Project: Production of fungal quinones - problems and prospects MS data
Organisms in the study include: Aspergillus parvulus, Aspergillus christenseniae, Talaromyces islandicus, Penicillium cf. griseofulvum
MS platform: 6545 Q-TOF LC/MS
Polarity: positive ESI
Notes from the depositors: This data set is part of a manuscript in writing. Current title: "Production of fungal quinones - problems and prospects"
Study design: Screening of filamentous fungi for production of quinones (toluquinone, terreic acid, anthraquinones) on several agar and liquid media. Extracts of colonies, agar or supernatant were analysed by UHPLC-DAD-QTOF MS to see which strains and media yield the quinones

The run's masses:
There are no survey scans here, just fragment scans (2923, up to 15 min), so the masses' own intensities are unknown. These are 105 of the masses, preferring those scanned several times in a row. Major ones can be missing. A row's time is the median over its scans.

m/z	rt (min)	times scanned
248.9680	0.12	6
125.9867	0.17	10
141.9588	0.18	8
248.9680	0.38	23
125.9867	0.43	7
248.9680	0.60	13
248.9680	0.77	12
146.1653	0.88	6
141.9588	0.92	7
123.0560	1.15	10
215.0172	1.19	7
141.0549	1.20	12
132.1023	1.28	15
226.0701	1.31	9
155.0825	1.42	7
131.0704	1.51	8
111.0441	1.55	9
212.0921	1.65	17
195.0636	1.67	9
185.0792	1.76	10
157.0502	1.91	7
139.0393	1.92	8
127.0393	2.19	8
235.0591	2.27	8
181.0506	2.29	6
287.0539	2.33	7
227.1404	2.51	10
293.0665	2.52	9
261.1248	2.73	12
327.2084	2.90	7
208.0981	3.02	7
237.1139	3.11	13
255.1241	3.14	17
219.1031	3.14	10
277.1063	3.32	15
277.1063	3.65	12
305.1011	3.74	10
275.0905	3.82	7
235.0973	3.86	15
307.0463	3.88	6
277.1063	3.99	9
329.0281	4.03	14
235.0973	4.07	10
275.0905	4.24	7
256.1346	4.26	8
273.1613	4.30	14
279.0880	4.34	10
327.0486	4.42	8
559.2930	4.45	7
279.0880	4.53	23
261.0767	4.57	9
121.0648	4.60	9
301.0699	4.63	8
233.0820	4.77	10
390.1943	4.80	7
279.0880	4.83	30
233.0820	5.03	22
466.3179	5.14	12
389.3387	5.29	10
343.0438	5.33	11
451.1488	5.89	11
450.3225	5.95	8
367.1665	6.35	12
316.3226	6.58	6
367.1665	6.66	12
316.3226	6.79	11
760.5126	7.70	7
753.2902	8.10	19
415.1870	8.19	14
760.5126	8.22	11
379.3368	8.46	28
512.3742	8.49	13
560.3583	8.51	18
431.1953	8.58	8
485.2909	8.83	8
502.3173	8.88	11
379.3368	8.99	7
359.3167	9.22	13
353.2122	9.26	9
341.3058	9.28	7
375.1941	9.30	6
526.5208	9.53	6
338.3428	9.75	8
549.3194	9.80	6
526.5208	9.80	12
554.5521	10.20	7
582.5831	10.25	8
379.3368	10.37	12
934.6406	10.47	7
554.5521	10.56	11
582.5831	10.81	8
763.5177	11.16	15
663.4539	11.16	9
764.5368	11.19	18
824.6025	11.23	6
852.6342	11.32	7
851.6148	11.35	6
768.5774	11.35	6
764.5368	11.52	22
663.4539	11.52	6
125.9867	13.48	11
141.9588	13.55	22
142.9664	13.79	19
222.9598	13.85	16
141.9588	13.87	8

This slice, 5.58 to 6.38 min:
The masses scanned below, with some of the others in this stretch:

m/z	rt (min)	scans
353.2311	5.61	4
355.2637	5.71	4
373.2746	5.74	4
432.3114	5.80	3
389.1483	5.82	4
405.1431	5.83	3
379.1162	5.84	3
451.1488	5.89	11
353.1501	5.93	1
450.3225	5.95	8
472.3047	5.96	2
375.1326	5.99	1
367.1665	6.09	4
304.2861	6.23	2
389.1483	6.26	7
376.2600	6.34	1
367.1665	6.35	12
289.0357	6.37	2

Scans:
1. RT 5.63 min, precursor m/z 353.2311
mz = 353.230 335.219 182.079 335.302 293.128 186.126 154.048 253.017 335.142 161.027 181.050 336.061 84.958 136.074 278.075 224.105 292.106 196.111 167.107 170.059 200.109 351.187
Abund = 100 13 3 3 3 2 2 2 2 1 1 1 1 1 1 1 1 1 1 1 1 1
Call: Neutral losses: H2O to 335.219. No confident formula. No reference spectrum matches.

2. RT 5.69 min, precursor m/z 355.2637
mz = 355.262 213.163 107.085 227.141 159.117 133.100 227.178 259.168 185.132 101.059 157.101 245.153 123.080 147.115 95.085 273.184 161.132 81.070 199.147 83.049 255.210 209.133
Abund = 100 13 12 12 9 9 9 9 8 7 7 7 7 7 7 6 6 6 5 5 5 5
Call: Ion formula C24H35O2+; adduct and structure open. Estimated probability 1.00. Class: Steroids and steroid derivatives.
Peak formulas, by exact mass: 81.070 C6H9+; 83.049 C5H7O+; 95.085 C7H11+; 101.059 C5H9O2+; 107.085 C8H11+; 123.080 C8H11O+; 133.100 C10H13+; 157.101 C12H13+; 159.117 C12H15+; 161.132 C12H17+; 185.132 C14H17+; 199.147 C15H19+; 209.133 C16H17+; 213.163 C16H21+; 227.141 C16H19O+; 227.178 C17H23+; 245.153 C16H21O2+; 255.210 C19H27+; 259.168 C17H23O2+ (C7H12 lost); 273.184 C18H25O2+ (C6H10 lost); 355.262 precursor

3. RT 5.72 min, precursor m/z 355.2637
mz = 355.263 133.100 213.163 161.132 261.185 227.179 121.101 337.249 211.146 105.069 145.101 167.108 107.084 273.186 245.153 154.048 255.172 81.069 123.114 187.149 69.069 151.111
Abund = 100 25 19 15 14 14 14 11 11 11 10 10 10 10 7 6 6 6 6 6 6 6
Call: Best ion formula, uncertain: C24H35O2+. Estimated probability 0.80.
Peak formulas, by exact mass: 69.069 C5H9+; 81.069 C6H9+; 105.069 C8H9+; 121.101 C9H13+; 133.100 C10H13+; 145.101 C11H13+; 151.111 C10H15O+; 161.132 C12H17+; 213.163 C16H21+; 227.179 C17H23+; 245.153 C16H21O2+; 261.185 C17H25O2+ (C7H10 lost); 273.186 C18H25O2+ (C6H10 lost); 337.249 C24H33O+ (H2O lost); 355.263 precursor

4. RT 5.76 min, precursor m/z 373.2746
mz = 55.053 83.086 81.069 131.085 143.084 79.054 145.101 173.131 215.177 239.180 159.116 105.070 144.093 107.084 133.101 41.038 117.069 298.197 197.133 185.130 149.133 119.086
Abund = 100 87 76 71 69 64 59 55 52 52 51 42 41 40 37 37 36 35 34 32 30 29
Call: Level 4: C24H37O3+.
Peak formulas, by exact mass: 41.038 C3H5+; 55.053 C4H7+; 79.054 C6H7+; 81.069 C6H9+; 83.086 C6H11+; 105.070 C8H9+; 107.084 C8H11+; 117.069 C9H9+; 119.086 C9H11+; 131.085 C10H11+; 133.101 C10H13+; 143.084 C11H11+; 144.093 C11H12+•; 145.101 C11H13+; 149.133 C11H17+; 159.116 C12H15+; 173.131 C13H17+; 197.133 C15H17+; 239.180 C18H23+

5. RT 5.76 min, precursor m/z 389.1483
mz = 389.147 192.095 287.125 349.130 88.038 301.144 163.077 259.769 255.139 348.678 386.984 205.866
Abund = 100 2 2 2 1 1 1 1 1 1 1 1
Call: Ion formula C21H22N2NaO4+; adduct and structure open. Another ion of the same compound would help confirm this.

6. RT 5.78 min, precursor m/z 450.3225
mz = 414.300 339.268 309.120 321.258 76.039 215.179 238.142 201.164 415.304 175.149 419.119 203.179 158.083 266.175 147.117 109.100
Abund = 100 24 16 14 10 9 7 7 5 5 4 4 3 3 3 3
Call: [M+H]+ of C26H43NO5. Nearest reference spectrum Glycoursodeoxycholic acid, CC(CCC(=O)NCC(=O)O)C1CCC2C3C(O)CC4CC(O)CCC4(C)C3CCC12C; the fit is partial, so an isomer is as likely. Could also be glycodeoxycholic acid (CC(CCC(=O)NCC(=O)O)C1CCC2C3CCC4CC(O)CCC4(C)C3CC(O)C12C).
Peak formulas, by exact mass: 76.039 C2H6NO2+; 201.164 C15H21+; 215.179 C16H23+; 238.142 C13H20NO3+; 321.258 C24H33+; 339.268 C24H35O+; 414.300 C26H40NO3+ (2 H2O lost)

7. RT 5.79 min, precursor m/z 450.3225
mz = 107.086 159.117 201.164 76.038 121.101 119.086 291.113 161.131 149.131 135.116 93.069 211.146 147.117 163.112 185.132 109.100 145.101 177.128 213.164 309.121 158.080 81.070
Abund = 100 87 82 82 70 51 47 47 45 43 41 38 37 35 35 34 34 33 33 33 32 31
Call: glycodeoxycholic acid, CC(CCC(=O)NCC(=O)O)C1CCC2C3CCC4CC(O)CCC4(C)C3CC(O)C12C or a close isomer (C26H43NO5, [M+H]+). Estimated probability 0.96.
Peak formulas, by exact mass: 76.038 C2H6NO2+; 81.070 C6H9+; 93.069 C7H9+; 107.086 C8H11+; 109.100 C8H13+; 119.086 C9H11+; 121.101 C9H13+; 135.116 C10H15+; 145.101 C11H13+; 147.117 C11H15+; 158.080 C7H12NO3+; 159.117 C12H15+; 161.131 C12H17+; 163.112 C11H15O+; 177.128 C12H17O+; 185.132 C14H17+; 201.164 C15H21+; 211.146 C16H19+; 213.164 C16H21+

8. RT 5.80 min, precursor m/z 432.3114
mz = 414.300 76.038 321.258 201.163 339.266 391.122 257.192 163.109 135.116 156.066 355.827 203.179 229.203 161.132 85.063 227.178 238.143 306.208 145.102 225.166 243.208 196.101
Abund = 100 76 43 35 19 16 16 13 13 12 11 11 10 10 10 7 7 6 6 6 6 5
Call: Glycoursodeoxycholic acid, CC(CCC(=O)NCC(=O)O)C1CCC2C3C(O)CC4CC(O)CCC4(C)C3CCC12C or a close isomer (C26H43NO5, [M+H-H2O]+). Estimated probability 0.93.
Structure candidates for C26H43NO5 [M+H-H2O]+, most likely first: Glycoursodeoxycholic acid, CC(CCC(=O)NCC(=O)O)C1CCC2C3C(O)CC4CC(O)CCC4(C)C3CCC12C (48%); Glycohyodeoxycholic acid, CC(CCC(=O)NCC(=O)O)C1CCC2C3CC(O)C4CC(O)CCC4(C)C3CCC12C (4%); glycodeoxycholic acid, CC(CCC(=O)NCC(=O)O)C1CCC2C3CCC4CC(O)CCC4(C)C3CC(O)C12C (4%); not listed (44%)
Peak formulas, by exact mass: 76.038 C2H6NO2+; 85.063 C5H9O+; 135.116 C10H15+; 156.066 C7H10NO3+; 161.132 C12H17+; 201.163 C15H21+; 203.179 C15H23+; 227.178 C17H23+; 238.143 C13H20NO3+; 243.208 C18H27+; 321.258 C24H33+; 339.266 C24H35O+ (C2H7NO3 lost); 414.300 C26H40NO3+ (H2O lost)

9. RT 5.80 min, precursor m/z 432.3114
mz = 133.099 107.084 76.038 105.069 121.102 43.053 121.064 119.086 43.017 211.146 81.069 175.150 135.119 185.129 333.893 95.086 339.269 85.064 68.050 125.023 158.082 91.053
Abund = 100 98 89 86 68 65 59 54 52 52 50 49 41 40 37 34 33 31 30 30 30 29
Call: Ion formula C26H42NO4+; adduct and structure open. Estimated probability 0.98.
Peak formulas, by exact mass: 43.017 C2H3O+; 43.053 C3H7+; 68.050 C4H6N+; 76.038 C2H6NO2+; 81.069 C6H9+; 85.064 C5H9O+; 91.053 C7H7+; 95.086 C7H11+; 105.069 C8H9+; 121.064 C8H9O+; 121.102 C9H13+; 125.023 C6H5O3+; 158.082 C7H12NO3+; 339.269 C24H35O+ (C2H7NO3 lost)

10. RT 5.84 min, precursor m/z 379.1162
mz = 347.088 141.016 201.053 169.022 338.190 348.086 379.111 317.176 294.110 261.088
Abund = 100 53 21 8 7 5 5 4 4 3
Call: Best ion formula, uncertain: C20H20NaO6+. Estimated probability 0.74.
Peak formulas, by exact mass: 141.016 C4H6NaO4+; 201.053 C12H9O3+; 347.088 C19H16NaO5+ (CH4O lost); 379.111 precursor

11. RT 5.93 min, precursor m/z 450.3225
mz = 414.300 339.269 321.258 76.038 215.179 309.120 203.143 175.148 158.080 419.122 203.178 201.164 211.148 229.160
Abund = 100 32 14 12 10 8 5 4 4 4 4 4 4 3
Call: Glycoursodeoxycholic acid, CC(CCC(=O)NCC(=O)O)C1CCC2C3C(O)CC4CC(O)CCC4(C)C3CCC12C or a close isomer (C26H43NO5, [M+H]+). Estimated probability 0.98.
Peak formulas, by exact mass: 76.038 C2H6NO2+; 158.080 C7H12NO3+; 175.148 C13H19+; 203.143 C14H19O+; 215.179 C16H23+; 321.258 C24H33+; 414.300 C26H40NO3+ (2 H2O lost)

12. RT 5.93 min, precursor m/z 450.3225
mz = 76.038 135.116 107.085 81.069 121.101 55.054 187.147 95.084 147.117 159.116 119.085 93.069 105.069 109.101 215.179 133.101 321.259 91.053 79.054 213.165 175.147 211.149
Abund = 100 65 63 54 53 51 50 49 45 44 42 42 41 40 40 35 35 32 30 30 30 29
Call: C26H43NO5, seen as [M+H]+. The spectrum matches glycodeoxycholic acid, CC(CCC(=O)NCC(=O)O)C1CCC2C3CCC4CC(O)CCC4(C)C3CC(O)C12C (MSI level 2). The isomer Glycoursodeoxycholic acid (CC(CCC(=O)NCC(=O)O)C1CCC2C3C(O)CC4CC(O)CCC4(C)C3CCC12C) fits about as well.
Peak formulas, by exact mass: 55.054 C4H7+; 76.038 C2H6NO2+; 79.054 C6H7+; 81.069 C6H9+; 91.053 C7H7+; 93.069 C7H9+; 95.084 C7H11+; 105.069 C8H9+; 107.085 C8H11+; 109.101 C8H13+; 119.085 C9H11+; 121.101 C9H13+; 133.101 C10H13+; 135.116 C10H15+; 147.117 C11H15+; 159.116 C12H15+; 175.147 C13H19+; 187.147 C14H19+; 215.179 C16H23+

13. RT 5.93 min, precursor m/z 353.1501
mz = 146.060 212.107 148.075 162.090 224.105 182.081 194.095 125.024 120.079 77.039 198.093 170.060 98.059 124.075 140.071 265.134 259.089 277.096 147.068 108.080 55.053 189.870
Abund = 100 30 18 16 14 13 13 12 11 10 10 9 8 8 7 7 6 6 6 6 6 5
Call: Best ion formula, uncertain: C20H21N2O4+. Estimated probability 0.63.
Peak formulas, by exact mass: 55.053 C4H7+; 77.039 C6H5+; 98.059 C5H8NO+; 108.080 C7H10N+; 120.079 C8H10N+; 124.075 C7H10NO+; 146.060 C9H8NO+; 148.075 C9H10NO+; 162.090 C10H12NO+; 170.060 C11H8NO+; 182.081 C9H12NO3+; 194.095 C14H12N+; 212.107 C14H14NO+; 224.105 C15H14NO+; 277.096 C17H13N2O2+ (C3H8O2 lost)

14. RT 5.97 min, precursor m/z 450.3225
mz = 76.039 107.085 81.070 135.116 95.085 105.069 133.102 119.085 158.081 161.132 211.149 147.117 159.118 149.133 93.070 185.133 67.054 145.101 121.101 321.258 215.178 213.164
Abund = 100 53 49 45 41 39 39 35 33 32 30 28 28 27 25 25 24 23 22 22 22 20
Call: glycodeoxycholic acid, CC(CCC(=O)NCC(=O)O)C1CCC2C3CCC4CC(O)CCC4(C)C3CC(O)C12C or a close isomer (C26H43NO5, [M+H]+). Estimated probability 0.99.
Peak formulas, by exact mass: 67.054 C5H7+; 76.039 C2H6NO2+; 81.070 C6H9+; 93.070 C7H9+; 95.085 C7H11+; 105.069 C8H9+; 107.085 C8H11+; 119.085 C9H11+; 121.101 C9H13+; 135.116 C10H15+; 145.101 C11H13+; 147.117 C11H15+; 149.133 C11H17+; 158.081 C7H12NO3+; 161.132 C12H17+; 185.133 C14H17+; 213.164 C16H21+; 215.178 C16H23+; 321.258 C24H33+

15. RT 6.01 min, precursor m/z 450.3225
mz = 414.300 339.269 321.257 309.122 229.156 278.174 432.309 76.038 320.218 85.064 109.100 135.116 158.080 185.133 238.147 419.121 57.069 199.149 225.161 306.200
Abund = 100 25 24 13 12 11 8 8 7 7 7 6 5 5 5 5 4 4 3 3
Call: C26H43NO5, [M+H]+: glycodeoxycholic acid or an isomer (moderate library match). CC(CCC(=O)NCC(=O)O)C1CCC2C3CCC4CC(O)CCC4(C)C3CC(O)C12C Ambiguous: Glycoursodeoxycholic acid (CC(CCC(=O)NCC(=O)O)C1CCC2C3C(O)CC4CC(O)CCC4(C)C3CCC12C) fits too.
Peak formulas, by exact mass: 135.116 C10H15+; 158.080 C7H12NO3+; 229.156 C16H21O+; 278.174 C16H24NO3+; 321.257 C24H33+; 339.269 C24H35O+; 414.300 C26H40NO3+ (2 H2O lost); 432.309 C26H42NO4+ (H2O lost)

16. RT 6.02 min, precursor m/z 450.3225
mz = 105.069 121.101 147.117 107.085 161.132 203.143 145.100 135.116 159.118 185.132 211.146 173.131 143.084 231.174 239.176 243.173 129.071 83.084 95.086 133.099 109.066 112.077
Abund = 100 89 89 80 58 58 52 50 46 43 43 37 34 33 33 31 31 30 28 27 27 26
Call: glycodeoxycholic acid, CC(CCC(=O)NCC(=O)O)C1CCC2C3CCC4CC(O)CCC4(C)C3CC(O)C12C or a close isomer (C26H43NO5, [M+H]+). Estimated probability 0.93. Class: Steroids and steroid derivatives.
Structure candidates for C26H43NO5 [M+H]+, most likely first: glycodeoxycholic acid, CC(CCC(=O)NCC(=O)O)C1CCC2C3CCC4CC(O)CCC4(C)C3CC(O)C12C (28%); not listed (72%)
Peak formulas, by exact mass: 83.084 C6H11+; 95.086 C7H11+; 105.069 C8H9+; 107.085 C8H11+; 121.101 C9H13+; 135.116 C10H15+; 145.100 C11H13+; 147.117 C11H15+; 161.132 C12H17+; 173.131 C13H17+; 185.132 C14H17+; 203.143 C14H19O+; 211.146 C16H19+; 231.174 C16H23O+; 243.173 C17H23O+

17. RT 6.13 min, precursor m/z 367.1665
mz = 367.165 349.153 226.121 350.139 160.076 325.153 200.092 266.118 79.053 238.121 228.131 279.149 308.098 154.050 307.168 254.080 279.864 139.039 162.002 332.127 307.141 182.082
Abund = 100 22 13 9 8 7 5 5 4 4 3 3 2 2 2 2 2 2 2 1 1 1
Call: Ion C21H23N2O4+, likely [M+H]+ of C21H22N2O4; structure open. Estimated probability 0.93.
Structure candidates for C21H22N2O4 [M+H]+, most likely first: Speradine a, CC(=O)C1=C(O)C2C3C4C(=O)N(C)c5cccc(c54)CC3C(C)(C)N2C1=O (39%); not listed (61%)
Peak formulas, by exact mass: 79.053 C6H7+; 139.039 C7H7O3+; 154.050 C7H8NO3+; 160.076 C10H10NO+; 200.092 C9H14NO4+; 226.121 C15H16NO+; 238.121 C16H16NO+; 254.080 C15H12NO3+; 266.118 C17H16NO2+; 279.149 C18H19N2O+ (C3H4O3 lost); 307.141 C19H19N2O2+ (C2H4O2 lost); 325.153 C19H21N2O3+ (C2H2O lost); 332.127 C21H18NO3+ (H2O + NH3 lost); 349.153 C21H21N2O3+ (H2O lost); 350.139 C21H20NO4+ (NH3 lost); 367.165 precursor

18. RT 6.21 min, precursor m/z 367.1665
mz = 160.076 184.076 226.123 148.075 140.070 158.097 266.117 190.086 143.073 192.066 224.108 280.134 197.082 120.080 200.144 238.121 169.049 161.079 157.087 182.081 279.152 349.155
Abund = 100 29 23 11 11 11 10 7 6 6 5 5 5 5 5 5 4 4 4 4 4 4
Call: Ion C21H23N2O4+, likely [M+H]+ of C21H22N2O4; structure open. Estimated probability 0.92.
Structure candidates for C21H22N2O4 [M+H]+, most likely first: Speradine a, CC(=O)C1=C(O)C2C3C4C(=O)N(C)c5cccc(c54)CC3C(C)(C)N2C1=O (42%); not listed (58%)
Peak formulas, by exact mass: 120.080 C8H10N+; 140.070 C7H10NO2+; 148.075 C9H10NO+; 160.076 C10H10NO+; 169.049 C8H9O4+; 184.076 C12H10NO+; 190.086 C11H12NO2+; 200.144 C14H18N+; 226.123 C15H16NO+; 238.121 C16H16NO+; 266.117 C17H16NO2+; 280.134 C18H18NO2+ (C3H5NO2 lost)

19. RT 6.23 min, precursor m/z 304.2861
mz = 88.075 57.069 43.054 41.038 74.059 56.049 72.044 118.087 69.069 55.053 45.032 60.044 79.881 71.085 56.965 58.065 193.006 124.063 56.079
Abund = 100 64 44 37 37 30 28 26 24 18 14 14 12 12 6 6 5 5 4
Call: Ion formula C17H38NO3+; adduct and structure open. Estimated probability 0.98. Class: Organonitrogen compounds.
Structure candidates, most likely first: dodecyl-bis(2-hydroxyethyl)-(hydroxymethyl)azanium, CCCCCCCCCCCC[N+](CO)(CCO)CCO as [M]+ (18%); N,N-bis(2-hydroxyethyl)tridecan-1-amine oxide, CCCCCCCCCCCCC[N+]([O-])(CCO)CCO as [M+H]+ (5%); CCCCCCCCCCCCO[N+](C)(CCO)CCO as [M]+ (in silico) (4%); not listed (73%)
Peak formulas, by exact mass: 41.038 C3H5+; 43.054 C3H7+; 45.032 C2H5O+; 55.053 C4H7+; 56.049 C3H6N+; 57.069 C4H9+; 58.065 C3H8N+; 60.044 C2H6NO+; 69.069 C5H9+; 71.085 C5H11+; 72.044 C3H6NO+; 74.059 C3H8NO+; 88.075 C4H10NO+; 118.087 C5H12NO2+

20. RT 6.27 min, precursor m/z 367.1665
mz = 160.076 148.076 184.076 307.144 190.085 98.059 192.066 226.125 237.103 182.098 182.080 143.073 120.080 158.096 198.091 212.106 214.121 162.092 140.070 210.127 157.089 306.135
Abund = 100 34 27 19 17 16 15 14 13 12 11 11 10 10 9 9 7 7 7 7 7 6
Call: Ion C21H23N2O4+, likely [M+H]+ of C21H22N2O4; structure open. Estimated probability 0.91.
Structure candidates for C21H22N2O4 [M+H]+, most likely first: Speradine a, CC(=O)C1=C(O)C2C3C4C(=O)N(C)c5cccc(c54)CC3C(C)(C)N2C1=O (42%); not listed (58%)
Peak formulas, by exact mass: 98.059 C5H8NO+; 120.080 C8H10N+; 140.070 C7H10NO2+; 143.073 C10H9N+•; 148.076 C9H10NO+; 158.096 C11H12N+; 160.076 C10H10NO+; 182.080 C9H12NO3+; 184.076 C12H10NO+; 190.085 C11H12NO2+; 192.066 C10H10NO3+; 198.091 C13H12NO+; 210.127 C15H16N+; 212.106 C14H14NO+; 214.121 C14H16NO+; 307.144 C19H19N2O2+ (C2H4O2 lost)

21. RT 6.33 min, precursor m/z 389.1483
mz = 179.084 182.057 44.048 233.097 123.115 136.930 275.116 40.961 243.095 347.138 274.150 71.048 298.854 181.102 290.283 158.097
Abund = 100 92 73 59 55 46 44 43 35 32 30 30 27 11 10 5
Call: Ion C21H22N2NaO4+, likely [M+Na]+ of C21H22N2O4; structure open. Another ion of the same compound would help confirm this. Estimated probability 0.91.
Peak formulas, by exact mass: 71.048 C4H7O+; 179.084 C14H11+; 182.057 C10H9NNaO+; 233.097 C17H13O+; 347.138 C21H19N2O3+

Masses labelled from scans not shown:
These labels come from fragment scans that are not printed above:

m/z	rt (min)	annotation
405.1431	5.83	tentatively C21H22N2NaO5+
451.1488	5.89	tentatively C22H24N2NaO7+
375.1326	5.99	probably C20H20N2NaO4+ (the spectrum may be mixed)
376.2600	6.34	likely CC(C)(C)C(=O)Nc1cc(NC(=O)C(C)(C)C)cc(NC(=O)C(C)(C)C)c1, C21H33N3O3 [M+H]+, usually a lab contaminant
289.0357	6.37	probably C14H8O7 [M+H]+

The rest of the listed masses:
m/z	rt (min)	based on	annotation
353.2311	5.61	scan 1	no label
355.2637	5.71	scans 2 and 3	C24H35O2+
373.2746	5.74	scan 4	C24H37O3+
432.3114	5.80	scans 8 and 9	Glycoursodeoxycholic acid or an isomer, C26H43NO5 [M+H-H2O]+
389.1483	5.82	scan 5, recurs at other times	probably C21H22N2NaO4+ (perhaps background, or a peak's tail)
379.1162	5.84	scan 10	tentatively C20H20NaO6+
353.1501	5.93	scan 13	tentatively C20H21N2O4+
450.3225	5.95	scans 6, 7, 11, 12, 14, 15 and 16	glycodeoxycholic acid or an isomer, C26H43NO5 [M+H]+
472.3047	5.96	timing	probably [M+Na]+ of the molecule that gives 450.3225 (glycodeoxycholic acid or an isomer)
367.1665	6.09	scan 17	probably C21H22N2O4 [M+H]+
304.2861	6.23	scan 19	C17H38NO3+
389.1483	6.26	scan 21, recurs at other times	probably C21H22N2O4 [M+Na]+ (perhaps background, or a peak's tail)
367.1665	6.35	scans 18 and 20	probably C21H22N2O4 [M+H]+

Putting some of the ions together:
- At 5.95 min, 2 masses probably come from one molecule, glycodeoxycholic acid or an isomer (C26H43NO5): 450.3225 [M+H]+ and 472.3047 [M+Na]+.